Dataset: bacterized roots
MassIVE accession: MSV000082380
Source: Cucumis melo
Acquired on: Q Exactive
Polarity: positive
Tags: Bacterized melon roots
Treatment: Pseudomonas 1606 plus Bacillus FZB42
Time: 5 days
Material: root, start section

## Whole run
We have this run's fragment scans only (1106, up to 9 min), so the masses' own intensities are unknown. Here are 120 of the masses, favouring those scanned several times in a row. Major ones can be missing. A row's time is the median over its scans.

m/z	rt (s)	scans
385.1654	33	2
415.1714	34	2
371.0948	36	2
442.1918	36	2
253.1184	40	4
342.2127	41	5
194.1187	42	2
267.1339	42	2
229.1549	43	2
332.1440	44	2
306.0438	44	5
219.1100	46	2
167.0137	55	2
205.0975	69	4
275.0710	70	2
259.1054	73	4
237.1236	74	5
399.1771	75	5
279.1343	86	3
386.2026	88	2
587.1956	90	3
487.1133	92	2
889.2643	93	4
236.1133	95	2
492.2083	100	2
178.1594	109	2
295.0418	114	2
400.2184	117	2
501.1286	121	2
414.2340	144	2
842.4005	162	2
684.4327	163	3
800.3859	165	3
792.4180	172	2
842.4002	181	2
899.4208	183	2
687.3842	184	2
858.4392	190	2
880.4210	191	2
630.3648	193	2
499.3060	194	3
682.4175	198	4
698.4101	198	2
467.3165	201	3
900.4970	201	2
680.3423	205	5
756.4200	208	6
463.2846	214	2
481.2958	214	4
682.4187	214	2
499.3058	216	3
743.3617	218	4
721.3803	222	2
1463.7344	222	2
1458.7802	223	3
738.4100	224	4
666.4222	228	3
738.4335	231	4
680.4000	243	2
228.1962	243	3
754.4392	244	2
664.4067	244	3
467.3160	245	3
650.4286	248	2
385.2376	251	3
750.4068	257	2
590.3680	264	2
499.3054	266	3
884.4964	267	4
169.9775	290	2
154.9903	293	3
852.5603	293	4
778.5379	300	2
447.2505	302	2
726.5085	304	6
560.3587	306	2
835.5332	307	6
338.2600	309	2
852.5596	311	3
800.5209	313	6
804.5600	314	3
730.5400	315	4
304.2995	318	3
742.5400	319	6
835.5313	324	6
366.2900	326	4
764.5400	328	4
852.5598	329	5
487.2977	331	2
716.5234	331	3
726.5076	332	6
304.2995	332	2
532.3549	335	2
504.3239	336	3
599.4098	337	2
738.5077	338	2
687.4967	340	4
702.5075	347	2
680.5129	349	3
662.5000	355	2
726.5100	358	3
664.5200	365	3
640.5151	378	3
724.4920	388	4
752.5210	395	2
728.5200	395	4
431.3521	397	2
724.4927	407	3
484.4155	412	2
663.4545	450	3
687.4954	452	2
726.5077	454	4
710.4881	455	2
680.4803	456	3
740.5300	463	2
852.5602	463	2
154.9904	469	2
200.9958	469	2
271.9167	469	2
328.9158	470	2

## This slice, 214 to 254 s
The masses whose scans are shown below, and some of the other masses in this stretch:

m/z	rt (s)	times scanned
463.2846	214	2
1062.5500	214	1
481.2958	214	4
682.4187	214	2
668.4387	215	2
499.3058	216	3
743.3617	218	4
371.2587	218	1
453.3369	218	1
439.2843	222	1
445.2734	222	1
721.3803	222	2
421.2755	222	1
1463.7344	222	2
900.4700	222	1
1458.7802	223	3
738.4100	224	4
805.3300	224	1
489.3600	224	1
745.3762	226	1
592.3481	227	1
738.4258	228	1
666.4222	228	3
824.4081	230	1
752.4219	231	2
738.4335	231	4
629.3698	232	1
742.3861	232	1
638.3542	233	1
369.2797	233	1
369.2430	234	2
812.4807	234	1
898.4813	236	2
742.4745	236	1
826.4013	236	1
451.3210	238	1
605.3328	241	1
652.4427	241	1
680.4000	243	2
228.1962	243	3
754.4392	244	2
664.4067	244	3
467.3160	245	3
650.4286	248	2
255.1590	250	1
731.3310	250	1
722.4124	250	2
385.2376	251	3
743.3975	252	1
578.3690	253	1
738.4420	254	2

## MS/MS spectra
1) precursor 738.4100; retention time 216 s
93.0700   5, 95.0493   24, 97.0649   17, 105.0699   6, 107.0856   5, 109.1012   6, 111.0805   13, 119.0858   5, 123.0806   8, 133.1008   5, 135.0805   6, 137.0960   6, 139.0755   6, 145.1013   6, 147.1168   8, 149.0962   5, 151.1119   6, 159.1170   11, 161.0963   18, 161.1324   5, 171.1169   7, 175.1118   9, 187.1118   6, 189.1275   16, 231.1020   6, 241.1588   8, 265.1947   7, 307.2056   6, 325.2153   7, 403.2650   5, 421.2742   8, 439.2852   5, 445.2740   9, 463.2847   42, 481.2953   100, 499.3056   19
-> Formula C38H56O13, ion [M+NH4]+. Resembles Cucurbitacin B 2-O-beta-D-glucoside (CC(=O)OC(C)(C)C=CC(=O)C(C)(O)C1C(O)CC2(C)C3CC=C4C(CC(OC5OC(CO)C(O)C(O)C5O)C(=O)C4(C)C)C3(C)C(=O)CC12C) but not peak for peak; possibly an isomer.
Peak assignments: 95.0493 C6H7O+; 97.0649 C6H9O+; 107.0856 C8H11+; 109.1012 C8H13+; 111.0805 C7H11O+; 119.0858 C9H11+; 123.0806 C8H11O+; 133.1008 C10H13+; 135.0805 C9H11O+; 137.0960 C9H13O+; 139.0755 C8H11O2+; 145.1013 C11H13+; 147.1168 C11H15+; 149.0962 C10H13O+; 151.1119 C10H15O+; 159.1170 C12H15+; 161.0963 C11H13O+; 161.1324 C12H17+; 171.1169 C13H15+; 175.1118 C12H15O+; 187.1118 C13H15O+; 189.1275 C13H17O+; 231.1020 C14H15O3+; 241.1588 C17H21O+; 265.1947 C20H25+; 307.2056 C22H27O+; 325.2153 C22H29O2+; 403.2650 C28H35O2+; 421.2742 C28H37O3+; 481.2953 C30H41O5+

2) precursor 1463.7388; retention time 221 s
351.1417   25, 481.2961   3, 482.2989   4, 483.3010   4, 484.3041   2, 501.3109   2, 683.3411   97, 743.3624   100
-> Ion formula probably C76H112NaO26+. Some main peaks are unassigned, so the spectrum may be mixed.

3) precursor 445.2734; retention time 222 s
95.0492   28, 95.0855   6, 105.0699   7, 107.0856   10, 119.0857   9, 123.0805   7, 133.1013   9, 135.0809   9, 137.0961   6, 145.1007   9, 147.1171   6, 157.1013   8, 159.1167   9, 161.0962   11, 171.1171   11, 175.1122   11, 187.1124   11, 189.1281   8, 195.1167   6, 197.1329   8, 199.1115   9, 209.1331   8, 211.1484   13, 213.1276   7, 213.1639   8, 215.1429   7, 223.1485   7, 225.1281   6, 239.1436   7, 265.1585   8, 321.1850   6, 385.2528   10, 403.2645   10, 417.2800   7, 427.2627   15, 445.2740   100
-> Ion formula probably C30H37O3+. Another ion of the same compound would help confirm this. Confidence 0.85.
Peak assignments: 95.0492 C6H7O+; 95.0855 C7H11+; 105.0699 C8H9+; 107.0856 C8H11+; 119.0857 C9H11+; 123.0805 C8H11O+; 133.1013 C10H13+; 135.0809 C9H11O+; 137.0961 C9H13O+; 145.1007 C11H13+; 147.1171 C11H15+; 157.1013 C12H13+; 159.1167 C12H15+; 161.0962 C11H13O+; 171.1171 C13H15+; 175.1122 C12H15O+; 187.1124 C13H15O+; 189.1281 C13H17O+; 195.1167 C15H15+; 197.1329 C15H17+; 199.1115 C14H15O+; 209.1331 C16H17+; 211.1484 C16H19+; 213.1276 C15H17O+; 213.1639 C16H21+; 215.1429 C15H19O+; 223.1485 C17H19+; 225.1281 C16H17O+; 239.1436 C17H19O+; 265.1585 C19H21O+; 321.1850 C22H25O2+; 385.2528 C28H33O+; 403.2645 C28H35O2+; 417.2800 C29H37O2+; 427.2627 C30H35O2+; 445.2740 C30H37O3+ (precursor)

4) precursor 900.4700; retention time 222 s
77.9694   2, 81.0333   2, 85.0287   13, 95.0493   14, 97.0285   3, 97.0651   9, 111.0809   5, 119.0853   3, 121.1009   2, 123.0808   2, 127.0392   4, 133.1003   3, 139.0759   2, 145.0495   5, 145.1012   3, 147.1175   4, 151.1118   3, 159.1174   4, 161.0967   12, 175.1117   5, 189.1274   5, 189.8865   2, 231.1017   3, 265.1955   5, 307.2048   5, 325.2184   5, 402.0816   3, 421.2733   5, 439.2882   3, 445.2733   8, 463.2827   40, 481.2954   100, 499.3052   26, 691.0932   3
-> Low-mass fragments fit 97.0651 C6H9O+, 95.0493 C6H7O+, 85.0287 C4H5O2+.

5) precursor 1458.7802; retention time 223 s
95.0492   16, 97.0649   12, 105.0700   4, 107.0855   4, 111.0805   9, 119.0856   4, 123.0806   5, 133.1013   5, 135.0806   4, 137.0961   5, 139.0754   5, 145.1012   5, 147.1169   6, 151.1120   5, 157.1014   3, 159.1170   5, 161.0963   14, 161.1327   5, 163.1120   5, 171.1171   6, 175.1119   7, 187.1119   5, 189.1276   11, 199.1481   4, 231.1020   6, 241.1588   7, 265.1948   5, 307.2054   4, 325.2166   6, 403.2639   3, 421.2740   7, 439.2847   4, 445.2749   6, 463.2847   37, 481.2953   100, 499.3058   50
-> [2M+NH4]+ of C38H56O13; a weak lead is Cucurbitacin B 2-O-beta-D-glucoside, CC(=O)OC(C)(C)C=CC(=O)C(C)(O)C1C(O)CC2(C)C3CC=C4C(CC(OC5OC(CO)C(O)C(O)C5O)C(=O)C4(C)C)C3(C)C(=O)CC12C or something close to it. Another ion of the same compound would help confirm this. Confidence 0.69.
Peak assignments: 95.0492 C6H7O+; 97.0649 C6H9O+; 105.0700 C8H9+; 107.0855 C8H11+; 111.0805 C7H11O+; 123.0806 C8H11O+; 133.1013 C10H13+; 137.0961 C9H13O+; 139.0754 C8H11O2+; 145.1012 C11H13+; 147.1169 C11H15+; 151.1120 C10H15O+; 159.1170 C12H15+; 161.0963 C11H13O+; 161.1327 C12H17+; 163.1120 C11H15O+; 171.1171 C13H15+; 175.1119 C12H15O+; 187.1119 C13H15O+; 189.1276 C13H17O+; 231.1020 C14H15O3+; 241.1588 C17H21O+; 265.1948 C20H25+; 325.2166 C22H29O2+; 421.2740 C28H37O3+; 445.2749 C30H37O3+; 463.2847 C30H39O4+; 481.2953 C30H41O5+; 499.3058 C30H43O6+

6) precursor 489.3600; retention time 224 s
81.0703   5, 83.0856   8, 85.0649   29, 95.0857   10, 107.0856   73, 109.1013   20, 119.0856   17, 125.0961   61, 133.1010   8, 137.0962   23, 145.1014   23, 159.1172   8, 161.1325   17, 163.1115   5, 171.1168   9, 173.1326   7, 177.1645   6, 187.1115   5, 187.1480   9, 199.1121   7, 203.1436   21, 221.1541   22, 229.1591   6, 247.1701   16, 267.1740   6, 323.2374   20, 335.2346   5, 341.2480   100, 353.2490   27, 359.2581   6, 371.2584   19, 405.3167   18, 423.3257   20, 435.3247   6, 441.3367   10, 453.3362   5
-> Ion formula probably C30H49O5+. Confidence 0.53.
Peak assignments: 81.0703 C6H9+; 83.0856 C6H11+; 85.0649 C5H9O+; 95.0857 C7H11+; 107.0856 C8H11+; 109.1013 C8H13+; 119.0856 C9H11+; 125.0961 C8H13O+; 133.1010 C10H13+; 137.0962 C9H13O+; 145.1014 C11H13+; 159.1172 C12H15+; 161.1325 C12H17+; 163.1115 C11H15O+; 171.1168 C13H15+; 173.1326 C13H17+; 177.1645 C13H21+; 187.1115 C13H15O+; 187.1480 C14H19+; 199.1121 C14H15O+; 203.1436 C14H19O+; 221.1541 C14H21O2+; 229.1591 C16H21O+; 247.1701 C16H23O2+; 267.1740 C19H23O+; 341.2480 C23H33O2+; 359.2581 C23H35O3+; 371.2584 C24H35O3+; 405.3167 C29H41O+; 423.3257 C29H43O2+; 435.3247 C30H43O2+; 441.3367 C29H45O3+; 453.3362 C30H45O3+

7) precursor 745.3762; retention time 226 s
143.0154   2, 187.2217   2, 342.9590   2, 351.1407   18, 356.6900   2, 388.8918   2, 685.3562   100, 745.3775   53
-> [M+Na]+ of C38H58O13; probably Arvenin II, CC(=O)OC(C)(C)CCC(=O)C(C)(O)C1C(O)CC2(C)C3CC=C4C(CC(OC5OC(CO)C(O)C(O)C5O)C(=O)C4(C)C)C3(C)C(=O)CC12C or a near isomer. Confidence 0.75.
Possible structures for C38H58O13 [M+Na]+ (probability): Arvenin II, CC(=O)OC(C)(C)CCC(=O)C(C)(O)C1C(O)CC2(C)C3CC=C4C(CC(OC5OC(CO)C(O)C(O)C5O)C(=O)C4(C)C)C3(C)C(=O)CC12C: 47%; none of these: 53%
Peak assignments: 351.1407 C16H24NaO7+; 685.3562 C36H54NaO11+; 745.3775 C38H58NaO13+ (precursor)

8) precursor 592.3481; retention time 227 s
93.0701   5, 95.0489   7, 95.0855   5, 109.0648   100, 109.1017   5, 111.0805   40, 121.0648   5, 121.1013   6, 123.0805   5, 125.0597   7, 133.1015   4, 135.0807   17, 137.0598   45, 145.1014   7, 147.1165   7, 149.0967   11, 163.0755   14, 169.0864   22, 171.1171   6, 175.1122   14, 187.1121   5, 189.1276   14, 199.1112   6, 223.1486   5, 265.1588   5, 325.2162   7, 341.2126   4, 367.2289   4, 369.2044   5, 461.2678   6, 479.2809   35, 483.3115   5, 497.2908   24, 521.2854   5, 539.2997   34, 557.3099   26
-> Likely formula C32H46O9 ([M+NH4]+, ion C32H50NO9+). Confidence 0.90.
Peak assignments: 93.0701 C7H9+; 95.0489 C6H7O+; 95.0855 C7H11+; 109.0648 C7H9O+; 109.1017 C8H13+; 111.0805 C7H11O+; 121.0648 C8H9O+; 123.0805 C8H11O+; 125.0597 C7H9O2+; 133.1015 C10H13+; 135.0807 C9H11O+; 137.0598 C8H9O2+; 145.1014 C11H13+; 147.1165 C11H15+; 149.0967 C10H13O+; 163.0755 C10H11O2+; 169.0864 C9H13O3+; 171.1171 C13H15+; 175.1122 C12H15O+; 187.1121 C13H15O+; 189.1276 C13H17O+; 199.1112 C14H15O+; 223.1486 C17H19+; 265.1588 C19H21O+; 325.2162 C22H29O2+; 341.2126 C22H29O3+; 461.2678 C30H37O4+; 479.2809 C30H39O5+; 483.3115 C30H43O5+; 497.2908 C30H41O6+; 539.2997 C32H43O7+; 557.3099 C32H45O8+

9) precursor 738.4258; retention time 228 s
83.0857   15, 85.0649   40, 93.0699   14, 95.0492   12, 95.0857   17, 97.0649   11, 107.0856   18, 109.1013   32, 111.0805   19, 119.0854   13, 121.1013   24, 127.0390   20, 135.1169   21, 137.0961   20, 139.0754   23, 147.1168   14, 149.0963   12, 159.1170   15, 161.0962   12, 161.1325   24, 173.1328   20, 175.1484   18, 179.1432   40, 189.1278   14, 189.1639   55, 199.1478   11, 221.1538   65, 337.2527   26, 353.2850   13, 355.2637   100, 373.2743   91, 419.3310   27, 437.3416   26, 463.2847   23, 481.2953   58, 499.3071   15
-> Low-mass fragments fit 173.1328 C13H17+, 161.1325 C12H17+, 159.1170 C12H15+, 149.0963 C10H13O+, 147.1168 C11H15+, 137.0961 C9H13O+, 135.1169 C10H15+, 127.0390 C6H7O3+, 119.0854 C9H11+, 111.0805 C7H11O+, 109.1013 C8H13+, 107.0856 C8H11+, 97.0649 C6H9O+, 95.0857 C7H11+, 95.0492 C6H7O+, 93.0699 C7H9+, 85.0649 C5H9O+, 83.0857 C6H11+.

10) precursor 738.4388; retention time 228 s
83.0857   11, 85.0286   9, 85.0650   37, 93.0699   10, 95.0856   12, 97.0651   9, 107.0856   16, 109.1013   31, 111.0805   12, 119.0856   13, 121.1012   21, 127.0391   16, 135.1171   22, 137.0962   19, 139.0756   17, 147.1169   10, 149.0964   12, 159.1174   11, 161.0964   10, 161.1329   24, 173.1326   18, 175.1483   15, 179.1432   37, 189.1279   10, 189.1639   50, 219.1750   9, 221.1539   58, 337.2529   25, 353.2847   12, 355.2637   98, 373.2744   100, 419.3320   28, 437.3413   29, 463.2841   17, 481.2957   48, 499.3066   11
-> Low-mass fragments fit 173.1326 C13H17+, 161.1329 C12H17+, 159.1174 C12H15+, 149.0964 C10H13O+, 147.1169 C11H15+, 137.0962 C9H13O+, 135.1171 C10H15+, 127.0391 C6H7O3+, 119.0856 C9H11+, 111.0805 C7H11O+, 109.1013 C8H13+, 107.0856 C8H11+, 97.0651 C6H9O+, 95.0856 C7H11+, 93.0699 C7H9+, 85.0650 C5H9O+, 85.0286 C4H5O2+, 83.0857 C6H11+. Formula candidates: C46H60NO7+, score 0.16.

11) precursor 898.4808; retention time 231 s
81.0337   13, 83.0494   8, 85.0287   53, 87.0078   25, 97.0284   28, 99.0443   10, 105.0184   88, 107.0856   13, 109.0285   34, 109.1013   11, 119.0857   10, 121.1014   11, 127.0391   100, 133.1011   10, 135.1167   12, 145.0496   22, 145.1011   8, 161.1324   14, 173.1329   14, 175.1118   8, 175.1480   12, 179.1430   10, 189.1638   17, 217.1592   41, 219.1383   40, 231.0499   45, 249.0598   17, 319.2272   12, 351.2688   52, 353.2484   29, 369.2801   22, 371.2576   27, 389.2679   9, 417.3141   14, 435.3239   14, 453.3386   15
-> Likely formula C45H68O17 ([M+NH4]+, ion C45H72NO17+). Confidence 0.82.
Peak assignments: 81.0337 C5H5O+; 83.0494 C5H7O+; 85.0287 C4H5O2+; 87.0078 C3H3O3+; 97.0284 C5H5O2+; 99.0443 C5H7O2+; 105.0184 C3H5O4+; 107.0856 C8H11+; 109.0285 C6H5O2+; 109.1013 C8H13+; 119.0857 C9H11+; 127.0391 C6H7O3+; 133.1011 C10H13+; 135.1167 C10H15+; 145.0496 C6H9O4+; 145.1011 C11H13+; 161.1324 C12H17+; 173.1329 C13H17+; 175.1118 C12H15O+; 175.1480 C13H19+; 179.1430 C12H19O+; 189.1638 C14H21+; 217.1592 C15H21O+; 219.1383 C14H19O2+; 231.0499 C9H11O7+; 249.0598 C9H13O8+; 319.2272 C20H31O3+; 351.2688 C25H35O+; 353.2484 C24H33O2+; 369.2801 C25H37O2+; 371.2576 C24H35O3+; 389.2679 C24H37O4+; 417.3141 C30H41O+; 435.3239 C30H43O2+

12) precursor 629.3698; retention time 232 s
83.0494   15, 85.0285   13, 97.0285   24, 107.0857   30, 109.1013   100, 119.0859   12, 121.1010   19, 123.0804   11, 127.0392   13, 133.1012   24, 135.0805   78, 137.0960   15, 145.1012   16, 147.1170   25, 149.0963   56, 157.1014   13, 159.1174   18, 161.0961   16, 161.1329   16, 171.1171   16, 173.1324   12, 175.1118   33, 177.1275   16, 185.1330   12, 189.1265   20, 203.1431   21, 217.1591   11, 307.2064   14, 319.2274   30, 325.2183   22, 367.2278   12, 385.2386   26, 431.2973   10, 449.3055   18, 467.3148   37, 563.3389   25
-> Ion formula probably C36H53O9+. Confidence 0.78.
Peak assignments: 83.0494 C5H7O+; 85.0285 C4H5O2+; 97.0285 C5H5O2+; 107.0857 C8H11+; 109.1013 C8H13+; 119.0859 C9H11+; 123.0804 C8H11O+; 127.0392 C6H7O3+; 133.1012 C10H13+; 135.0805 C9H11O+; 137.0960 C9H13O+; 145.1012 C11H13+; 147.1170 C11H15+; 149.0963 C10H13O+; 157.1014 C12H13+; 159.1174 C12H15+; 161.0961 C11H13O+; 161.1329 C12H17+; 171.1171 C13H15+; 173.1324 C13H17+; 175.1118 C12H15O+; 177.1275 C12H17O+; 185.1330 C14H17+; 189.1265 C13H17O+; 203.1431 C14H19O+; 217.1591 C15H21O+; 307.2064 C22H27O+; 319.2274 C20H31O3+; 367.2278 C24H31O3+; 385.2386 C24H33O4+; 449.3055 C30H41O3+; 467.3148 C30H43O4+; 563.3389 C35H47O6+

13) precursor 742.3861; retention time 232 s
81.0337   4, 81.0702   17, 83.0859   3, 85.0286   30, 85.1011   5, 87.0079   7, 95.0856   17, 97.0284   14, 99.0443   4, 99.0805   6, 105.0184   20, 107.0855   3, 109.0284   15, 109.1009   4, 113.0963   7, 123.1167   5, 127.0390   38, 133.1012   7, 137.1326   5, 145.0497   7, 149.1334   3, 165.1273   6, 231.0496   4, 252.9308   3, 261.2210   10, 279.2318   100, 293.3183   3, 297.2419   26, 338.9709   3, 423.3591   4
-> Likely formula C33H56O17 ([M+NH4]+, ion C33H60NO17+). Confidence 0.89.
Peak assignments: 81.0702 C6H9+; 85.0286 C4H5O2+; 85.1011 C6H13+; 87.0079 C3H3O3+; 95.0856 C7H11+; 97.0284 C5H5O2+; 99.0443 C5H7O2+; 99.0805 C6H11O+; 105.0184 C3H5O4+; 109.0284 C6H5O2+; 109.1009 C8H13+; 113.0963 C7H13O+; 123.1167 C9H15+; 127.0390 C6H7O3+; 133.1012 C10H13+; 137.1326 C10H17+; 145.0497 C6H9O4+; 165.1273 C11H17O+; 231.0496 C9H11O7+; 261.2210 C18H29O+; 279.2318 C18H31O2+; 297.2419 C18H33O3+

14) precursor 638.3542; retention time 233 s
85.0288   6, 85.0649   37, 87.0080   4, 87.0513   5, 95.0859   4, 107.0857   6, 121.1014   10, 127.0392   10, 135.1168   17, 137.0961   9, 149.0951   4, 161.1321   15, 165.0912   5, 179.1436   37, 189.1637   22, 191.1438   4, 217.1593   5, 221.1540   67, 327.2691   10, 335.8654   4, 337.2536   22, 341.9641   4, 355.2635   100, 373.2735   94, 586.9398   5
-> Ion formula probably C33H52NO11+. Confidence 0.56.
Peak assignments: 85.0288 C4H5O2+; 85.0649 C5H9O+; 107.0857 C8H11+; 127.0392 C6H7O3+; 135.1168 C10H15+; 137.0961 C9H13O+; 161.1321 C12H17+; 165.0912 C10H13O2+; 179.1436 C12H19O+; 189.1637 C14H21+; 191.1438 C13H19O+; 217.1593 C15H21O+; 221.1540 C14H21O2+; 327.2691 C23H35O+; 337.2536 C24H33O+; 355.2635 C24H35O2+; 373.2735 C24H37O3+

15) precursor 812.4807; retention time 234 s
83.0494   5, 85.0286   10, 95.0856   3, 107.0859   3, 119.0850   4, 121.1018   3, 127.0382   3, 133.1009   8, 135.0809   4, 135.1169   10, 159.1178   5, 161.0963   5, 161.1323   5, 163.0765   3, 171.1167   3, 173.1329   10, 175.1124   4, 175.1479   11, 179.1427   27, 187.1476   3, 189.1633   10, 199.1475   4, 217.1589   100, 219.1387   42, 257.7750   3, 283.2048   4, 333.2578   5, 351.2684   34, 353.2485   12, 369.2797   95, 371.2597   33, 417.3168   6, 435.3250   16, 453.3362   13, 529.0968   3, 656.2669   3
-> Likely formula C42H66O14 ([M+NH4]+, ion C42H70NO14+). Confidence 0.78.
Peak assignments: 83.0494 C5H7O+; 85.0286 C4H5O2+; 133.1009 C10H13+; 135.0809 C9H11O+; 135.1169 C10H15+; 159.1178 C12H15+; 161.0963 C11H13O+; 161.1323 C12H17+; 173.1329 C13H17+; 175.1479 C13H19+; 179.1427 C12H19O+; 189.1633 C14H21+; 217.1589 C15H21O+; 219.1387 C14H19O2+; 283.2048 C20H27O+; 333.2578 C25H33+; 351.2684 C25H35O+; 353.2485 C24H33O2+; 369.2797 C25H37O2+; 371.2597 C24H35O3+; 417.3168 C30H41O+; 435.3250 C30H43O2+; 453.3362 C30H45O3+

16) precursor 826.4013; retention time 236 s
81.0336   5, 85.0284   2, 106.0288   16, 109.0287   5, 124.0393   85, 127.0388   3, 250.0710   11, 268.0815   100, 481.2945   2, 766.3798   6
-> Likely formula C44H59NO14 ([M+H]+, ion C44H60NO14+). Confidence 0.78.
Possible structures for C44H59NO14 [M+H]+ (probability): CC(=O)OC(C)(C)C=CC(=O)C(C)(O)C1C(O)CC2(C)C3CC=C4C(CC(OC5OC(COC(=O)c6cccnc6)C(O)C(O)C5O)C(=O)C4(C)C)C3(C)C(=O)CC12C (in silico): 21%; none of these: 79%
Peak assignments: 81.0336 C5H5O+; 106.0288 C6H4NO+; 109.0287 C6H5O2+; 124.0393 C6H6NO2+; 250.0710 C12H12NO5+; 268.0815 C12H14NO6+; 766.3798 C42H56NO12+

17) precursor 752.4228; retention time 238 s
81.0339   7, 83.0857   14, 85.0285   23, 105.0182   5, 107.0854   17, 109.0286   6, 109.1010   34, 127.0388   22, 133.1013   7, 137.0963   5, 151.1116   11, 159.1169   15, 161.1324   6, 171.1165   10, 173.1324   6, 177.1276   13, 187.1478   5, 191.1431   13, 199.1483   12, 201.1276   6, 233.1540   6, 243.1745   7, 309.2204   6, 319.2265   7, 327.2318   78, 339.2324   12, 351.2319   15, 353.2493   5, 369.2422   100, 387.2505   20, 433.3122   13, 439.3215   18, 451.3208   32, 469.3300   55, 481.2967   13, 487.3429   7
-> Likely formula C39H58O13 ([M+NH4]+, ion C39H62NO13+). A better scan would help confirm this. Confidence 0.83.
Peak assignments: 81.0339 C5H5O+; 83.0857 C6H11+; 85.0285 C4H5O2+; 105.0182 C3H5O4+; 107.0854 C8H11+; 109.0286 C6H5O2+; 109.1010 C8H13+; 127.0388 C6H7O3+; 133.1013 C10H13+; 137.0963 C9H13O+; 151.1116 C10H15O+; 159.1169 C12H15+; 161.1324 C12H17+; 171.1165 C13H15+; 173.1324 C13H17+; 177.1276 C12H17O+; 187.1478 C14H19+; 191.1431 C13H19O+; 199.1483 C15H19+; 201.1276 C14H17O+; 233.1540 C15H21O2+; 243.1745 C17H23O+; 309.2204 C22H29O+; 319.2265 C20H31O3+; 327.2318 C22H31O2+; 339.2324 C23H31O2+; 351.2319 C24H31O2+; 353.2493 C24H33O2+; 369.2422 C24H33O3+; 433.3122 C30H41O2+; 439.3215 C29H43O3+; 451.3208 C30H43O3+; 469.3300 C30H45O4+; 481.2967 C30H41O5+; 487.3429 C30H47O5+

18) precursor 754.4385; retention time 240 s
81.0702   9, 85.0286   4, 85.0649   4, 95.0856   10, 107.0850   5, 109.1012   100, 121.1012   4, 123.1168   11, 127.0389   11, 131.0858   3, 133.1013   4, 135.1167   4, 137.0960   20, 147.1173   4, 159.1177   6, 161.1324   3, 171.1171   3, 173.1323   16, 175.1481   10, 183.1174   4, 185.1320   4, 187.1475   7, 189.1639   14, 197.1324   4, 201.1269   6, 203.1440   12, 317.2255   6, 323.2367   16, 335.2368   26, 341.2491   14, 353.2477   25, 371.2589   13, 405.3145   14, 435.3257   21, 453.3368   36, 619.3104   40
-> Likely formula C39H60O13 ([M+NH4]+, ion C39H64NO13+). Confidence 0.78.
Peak assignments: 81.0702 C6H9+; 95.0856 C7H11+; 107.0850 C8H11+; 109.1012 C8H13+; 123.1168 C9H15+; 127.0389 C6H7O3+; 137.0960 C9H13O+; 159.1177 C12H15+; 173.1323 C13H17+; 175.1481 C13H19+; 187.1475 C14H19+; 189.1639 C14H21+; 201.1269 C14H17O+; 203.1440 C14H19O+; 317.2255 C24H29+; 323.2367 C23H31O+; 335.2368 C24H31O+; 341.2491 C23H33O2+; 353.2477 C24H33O2+; 371.2589 C24H35O3+; 405.3145 C29H41O+; 435.3257 C30H43O2+; 453.3368 C30H45O3+

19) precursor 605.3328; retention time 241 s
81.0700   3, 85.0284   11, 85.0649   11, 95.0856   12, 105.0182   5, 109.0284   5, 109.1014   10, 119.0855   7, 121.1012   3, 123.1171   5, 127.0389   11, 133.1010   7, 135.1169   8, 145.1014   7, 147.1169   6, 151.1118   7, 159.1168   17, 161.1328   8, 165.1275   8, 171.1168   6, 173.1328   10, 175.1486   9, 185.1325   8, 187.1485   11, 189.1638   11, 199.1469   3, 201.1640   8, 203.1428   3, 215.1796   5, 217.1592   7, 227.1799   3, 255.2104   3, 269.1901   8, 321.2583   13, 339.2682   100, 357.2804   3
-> Formula candidates: C33H49O10+, score 0.76. Top candidate: [M+H]+ of C33H48O10. Under C33H49O10+: fragment formulas: 339.2682 C24H35O+, 321.2583 C24H33+, 269.1901 C19H25O+, 217.1592 C15H21O+, 215.1796 C16H23+, 201.1640 C15H21+, 189.1638 C14H21+, 187.1485 C14H19+, 185.1325 C14H17+, 175.1486 C13H19+, 173.1328 C13H17+, 171.1168 C13H15+, 165.1275 C11H17O+, 161.1328 C12H17+, 159.1168 C12H15+, 151.1118 C10H15O+, 147.1169 C11H15+, 145.1014 C11H13+, 135.1169 C10H15+, 133.1010 C10H13+, 127.0389 C6H7O3+, 123.1171 C9H15+, 119.0855 C9H11+, 109.1014 C8H13+, 109.0284 C6H5O2+, 105.0182 C3H5O4+, 95.0856 C7H11+, 85.0649 C5H9O+, 85.0284 C4H5O2+.

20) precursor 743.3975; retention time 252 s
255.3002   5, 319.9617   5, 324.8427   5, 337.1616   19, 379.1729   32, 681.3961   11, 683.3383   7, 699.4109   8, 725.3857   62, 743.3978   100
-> Losses from the precursor: H2O to 725.3857. Formula candidates: C39H60NaO12+, score 0.76. Top candidate: [M+Na]+ of C39H60O12. Under C39H60NaO12+: assigned product ions: 725.3857 C39H58NaO11+, 699.4109 C38H60NaO10+, 683.3383 C36H52NaO11+, 681.3961 C38H58NaO9+, 379.1729 C18H28NaO7+, 337.1616 C16H26NaO6+.

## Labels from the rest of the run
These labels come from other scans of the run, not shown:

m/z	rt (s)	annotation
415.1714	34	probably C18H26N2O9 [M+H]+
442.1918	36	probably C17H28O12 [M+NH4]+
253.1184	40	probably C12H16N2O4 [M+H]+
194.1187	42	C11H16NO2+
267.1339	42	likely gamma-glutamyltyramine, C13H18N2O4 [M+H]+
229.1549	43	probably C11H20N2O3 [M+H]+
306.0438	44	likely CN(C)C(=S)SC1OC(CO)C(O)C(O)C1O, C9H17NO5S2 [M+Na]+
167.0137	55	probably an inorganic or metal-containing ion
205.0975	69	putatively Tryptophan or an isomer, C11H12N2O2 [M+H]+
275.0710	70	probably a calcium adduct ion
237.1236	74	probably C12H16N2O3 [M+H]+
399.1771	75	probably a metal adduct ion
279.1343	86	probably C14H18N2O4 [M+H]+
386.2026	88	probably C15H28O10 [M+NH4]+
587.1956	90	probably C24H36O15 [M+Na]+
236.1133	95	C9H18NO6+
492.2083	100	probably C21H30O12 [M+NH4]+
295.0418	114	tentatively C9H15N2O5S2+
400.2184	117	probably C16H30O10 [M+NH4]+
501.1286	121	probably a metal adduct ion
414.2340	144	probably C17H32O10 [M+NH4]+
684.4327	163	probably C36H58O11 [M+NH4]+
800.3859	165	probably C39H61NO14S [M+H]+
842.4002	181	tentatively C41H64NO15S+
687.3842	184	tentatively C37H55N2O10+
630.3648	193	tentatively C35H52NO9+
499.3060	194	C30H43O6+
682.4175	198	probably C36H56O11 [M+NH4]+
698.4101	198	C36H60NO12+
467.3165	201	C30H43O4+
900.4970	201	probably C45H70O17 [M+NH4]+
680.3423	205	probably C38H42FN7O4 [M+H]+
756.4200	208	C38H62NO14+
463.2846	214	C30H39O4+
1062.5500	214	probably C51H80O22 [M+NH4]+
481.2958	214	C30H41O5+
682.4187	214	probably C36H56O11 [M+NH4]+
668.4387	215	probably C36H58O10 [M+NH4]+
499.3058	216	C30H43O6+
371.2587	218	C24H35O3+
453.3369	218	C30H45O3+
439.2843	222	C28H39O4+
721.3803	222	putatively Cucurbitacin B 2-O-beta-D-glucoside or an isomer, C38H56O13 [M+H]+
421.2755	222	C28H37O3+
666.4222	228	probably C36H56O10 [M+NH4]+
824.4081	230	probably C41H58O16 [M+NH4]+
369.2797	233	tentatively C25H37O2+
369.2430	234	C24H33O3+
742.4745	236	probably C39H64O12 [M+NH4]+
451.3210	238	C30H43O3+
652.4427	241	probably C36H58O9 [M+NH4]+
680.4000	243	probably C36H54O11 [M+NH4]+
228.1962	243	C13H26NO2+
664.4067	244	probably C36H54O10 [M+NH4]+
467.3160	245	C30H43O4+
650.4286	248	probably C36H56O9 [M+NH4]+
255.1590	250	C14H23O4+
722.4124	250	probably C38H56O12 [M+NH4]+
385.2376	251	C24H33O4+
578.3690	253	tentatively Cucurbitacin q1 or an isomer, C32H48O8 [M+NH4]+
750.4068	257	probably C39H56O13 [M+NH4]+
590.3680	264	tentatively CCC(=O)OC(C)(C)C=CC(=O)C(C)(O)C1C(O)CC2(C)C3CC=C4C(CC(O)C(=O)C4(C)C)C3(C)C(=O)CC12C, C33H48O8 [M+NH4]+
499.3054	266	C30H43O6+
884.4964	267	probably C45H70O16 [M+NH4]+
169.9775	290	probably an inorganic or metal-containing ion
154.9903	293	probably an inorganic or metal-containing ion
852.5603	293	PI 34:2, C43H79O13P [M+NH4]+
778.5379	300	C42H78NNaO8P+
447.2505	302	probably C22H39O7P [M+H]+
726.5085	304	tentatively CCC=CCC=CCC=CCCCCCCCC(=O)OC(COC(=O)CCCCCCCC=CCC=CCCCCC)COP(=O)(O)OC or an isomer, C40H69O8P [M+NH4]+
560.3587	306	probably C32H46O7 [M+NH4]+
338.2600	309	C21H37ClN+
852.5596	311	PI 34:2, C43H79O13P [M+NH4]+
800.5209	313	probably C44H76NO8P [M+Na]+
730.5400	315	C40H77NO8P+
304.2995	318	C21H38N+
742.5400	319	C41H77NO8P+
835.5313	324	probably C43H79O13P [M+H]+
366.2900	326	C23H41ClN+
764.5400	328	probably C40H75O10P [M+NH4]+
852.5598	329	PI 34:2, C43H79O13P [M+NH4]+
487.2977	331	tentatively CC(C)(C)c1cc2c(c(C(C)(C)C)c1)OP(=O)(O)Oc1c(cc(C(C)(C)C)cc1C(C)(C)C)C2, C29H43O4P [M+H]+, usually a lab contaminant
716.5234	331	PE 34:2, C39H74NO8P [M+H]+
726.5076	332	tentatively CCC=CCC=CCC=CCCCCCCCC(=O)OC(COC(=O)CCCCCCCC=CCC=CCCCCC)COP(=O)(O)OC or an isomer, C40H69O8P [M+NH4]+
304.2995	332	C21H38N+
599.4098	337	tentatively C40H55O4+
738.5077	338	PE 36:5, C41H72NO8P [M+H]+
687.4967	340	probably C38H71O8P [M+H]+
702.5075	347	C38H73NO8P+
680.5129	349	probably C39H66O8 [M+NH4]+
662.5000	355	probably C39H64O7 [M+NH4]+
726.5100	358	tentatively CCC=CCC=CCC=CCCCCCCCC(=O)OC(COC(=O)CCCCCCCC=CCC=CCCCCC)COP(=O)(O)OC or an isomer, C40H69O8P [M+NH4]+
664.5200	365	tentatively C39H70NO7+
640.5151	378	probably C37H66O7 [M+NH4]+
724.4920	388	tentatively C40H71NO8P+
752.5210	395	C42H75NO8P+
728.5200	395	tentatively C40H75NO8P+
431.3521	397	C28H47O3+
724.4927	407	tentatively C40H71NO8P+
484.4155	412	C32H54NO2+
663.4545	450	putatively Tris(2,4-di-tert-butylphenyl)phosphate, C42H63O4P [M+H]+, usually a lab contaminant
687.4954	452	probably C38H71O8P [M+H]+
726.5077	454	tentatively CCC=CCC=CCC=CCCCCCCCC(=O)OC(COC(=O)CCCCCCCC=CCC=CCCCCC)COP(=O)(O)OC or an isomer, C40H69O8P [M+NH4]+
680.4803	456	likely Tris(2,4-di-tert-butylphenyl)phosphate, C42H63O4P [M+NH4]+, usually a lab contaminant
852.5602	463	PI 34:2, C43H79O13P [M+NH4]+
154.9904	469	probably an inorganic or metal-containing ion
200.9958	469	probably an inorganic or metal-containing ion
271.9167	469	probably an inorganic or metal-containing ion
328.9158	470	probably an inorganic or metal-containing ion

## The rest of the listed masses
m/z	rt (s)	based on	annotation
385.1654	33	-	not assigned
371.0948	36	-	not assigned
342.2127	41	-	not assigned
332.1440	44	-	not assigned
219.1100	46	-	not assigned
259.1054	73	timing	probably [M+Na]+ of the molecule that gives 237.1236 (C12H16N2O3)
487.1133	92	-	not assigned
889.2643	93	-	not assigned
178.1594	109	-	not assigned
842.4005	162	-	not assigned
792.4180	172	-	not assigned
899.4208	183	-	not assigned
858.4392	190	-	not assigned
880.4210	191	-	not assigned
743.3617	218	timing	probably [M+Na]+ of the molecule that gives 721.3803 (putatively Cucurbitacin B 2-O-beta-D-glucoside or an isomer)
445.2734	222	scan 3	tentatively C30H37O3+
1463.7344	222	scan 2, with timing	probably [2M+Na]+ of the molecule that gives 721.3803 (putatively Cucurbitacin B 2-O-beta-D-glucoside or an isomer)
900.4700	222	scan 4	not assigned
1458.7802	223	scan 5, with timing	probably [2M+NH4]+ of the molecule that gives 721.3803 (putatively Cucurbitacin B 2-O-beta-D-glucoside or an isomer)
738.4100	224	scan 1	tentatively Cucurbitacin B 2-O-beta-D-glucoside or an isomer, C38H56O13 [M+NH4]+
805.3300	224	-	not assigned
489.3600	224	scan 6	tentatively C30H49O5+
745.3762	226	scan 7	likely Arvenin II or an isomer, C38H58O13 [M+Na]+
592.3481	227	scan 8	probably C32H46O9 [M+NH4]+
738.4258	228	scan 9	not assigned
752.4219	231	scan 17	probably C39H58O13 [M+NH4]+
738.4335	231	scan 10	not assigned
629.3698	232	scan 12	tentatively C36H53O9+
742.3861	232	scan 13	probably C33H56O17 [M+NH4]+
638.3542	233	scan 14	tentatively C33H52NO11+
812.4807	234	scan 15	probably C42H66O14 [M+NH4]+
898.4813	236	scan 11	probably C45H68O17 [M+NH4]+
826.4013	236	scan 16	probably C44H59NO14 [M+H]+
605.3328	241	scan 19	not assigned
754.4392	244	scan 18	probably C39H60O13 [M+NH4]+
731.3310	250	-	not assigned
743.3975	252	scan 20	not assigned
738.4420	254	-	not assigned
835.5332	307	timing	probably [M+H]+ of the molecule that gives 852.5596 (PI 34:2)
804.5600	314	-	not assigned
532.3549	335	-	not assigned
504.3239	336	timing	probably [M+NH4]+ of the molecule that gives 487.2977 (C29H43O4P), usually a lab contaminant
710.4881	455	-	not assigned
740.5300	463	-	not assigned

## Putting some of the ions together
- At 74 s, 2 masses probably come from one molecule, C12H16N2O3: 237.1236 [M+H]+ and 259.1054 [M+Na]+.
- At 222 s, 4 masses probably come from one molecule, putatively Cucurbitacin B 2-O-beta-D-glucoside or an isomer (C38H56O13): 721.3803 [M+H]+, 743.3617 [M+Na]+, 1463.7344 [2M+Na]+ and 1458.7802 [2M+NH4]+.
- At 311 s, 2 masses probably come from one molecule, PI 34:2 (C43H79O13P): 852.5596 [M+NH4]+ and 835.5332 [M+H]+.
- At 331 s, 2 masses probably come from one molecule, tentatively CC(C)(C)c1cc2c(c(C(C)(C)C)c1)OP(=O)(O)Oc1c(cc(C(C)(C)C)cc1C(C)(C)C)C2 (C29H43O4P), usually a lab contaminant: 487.2977 [M+H]+ and 504.3239 [M+NH4]+.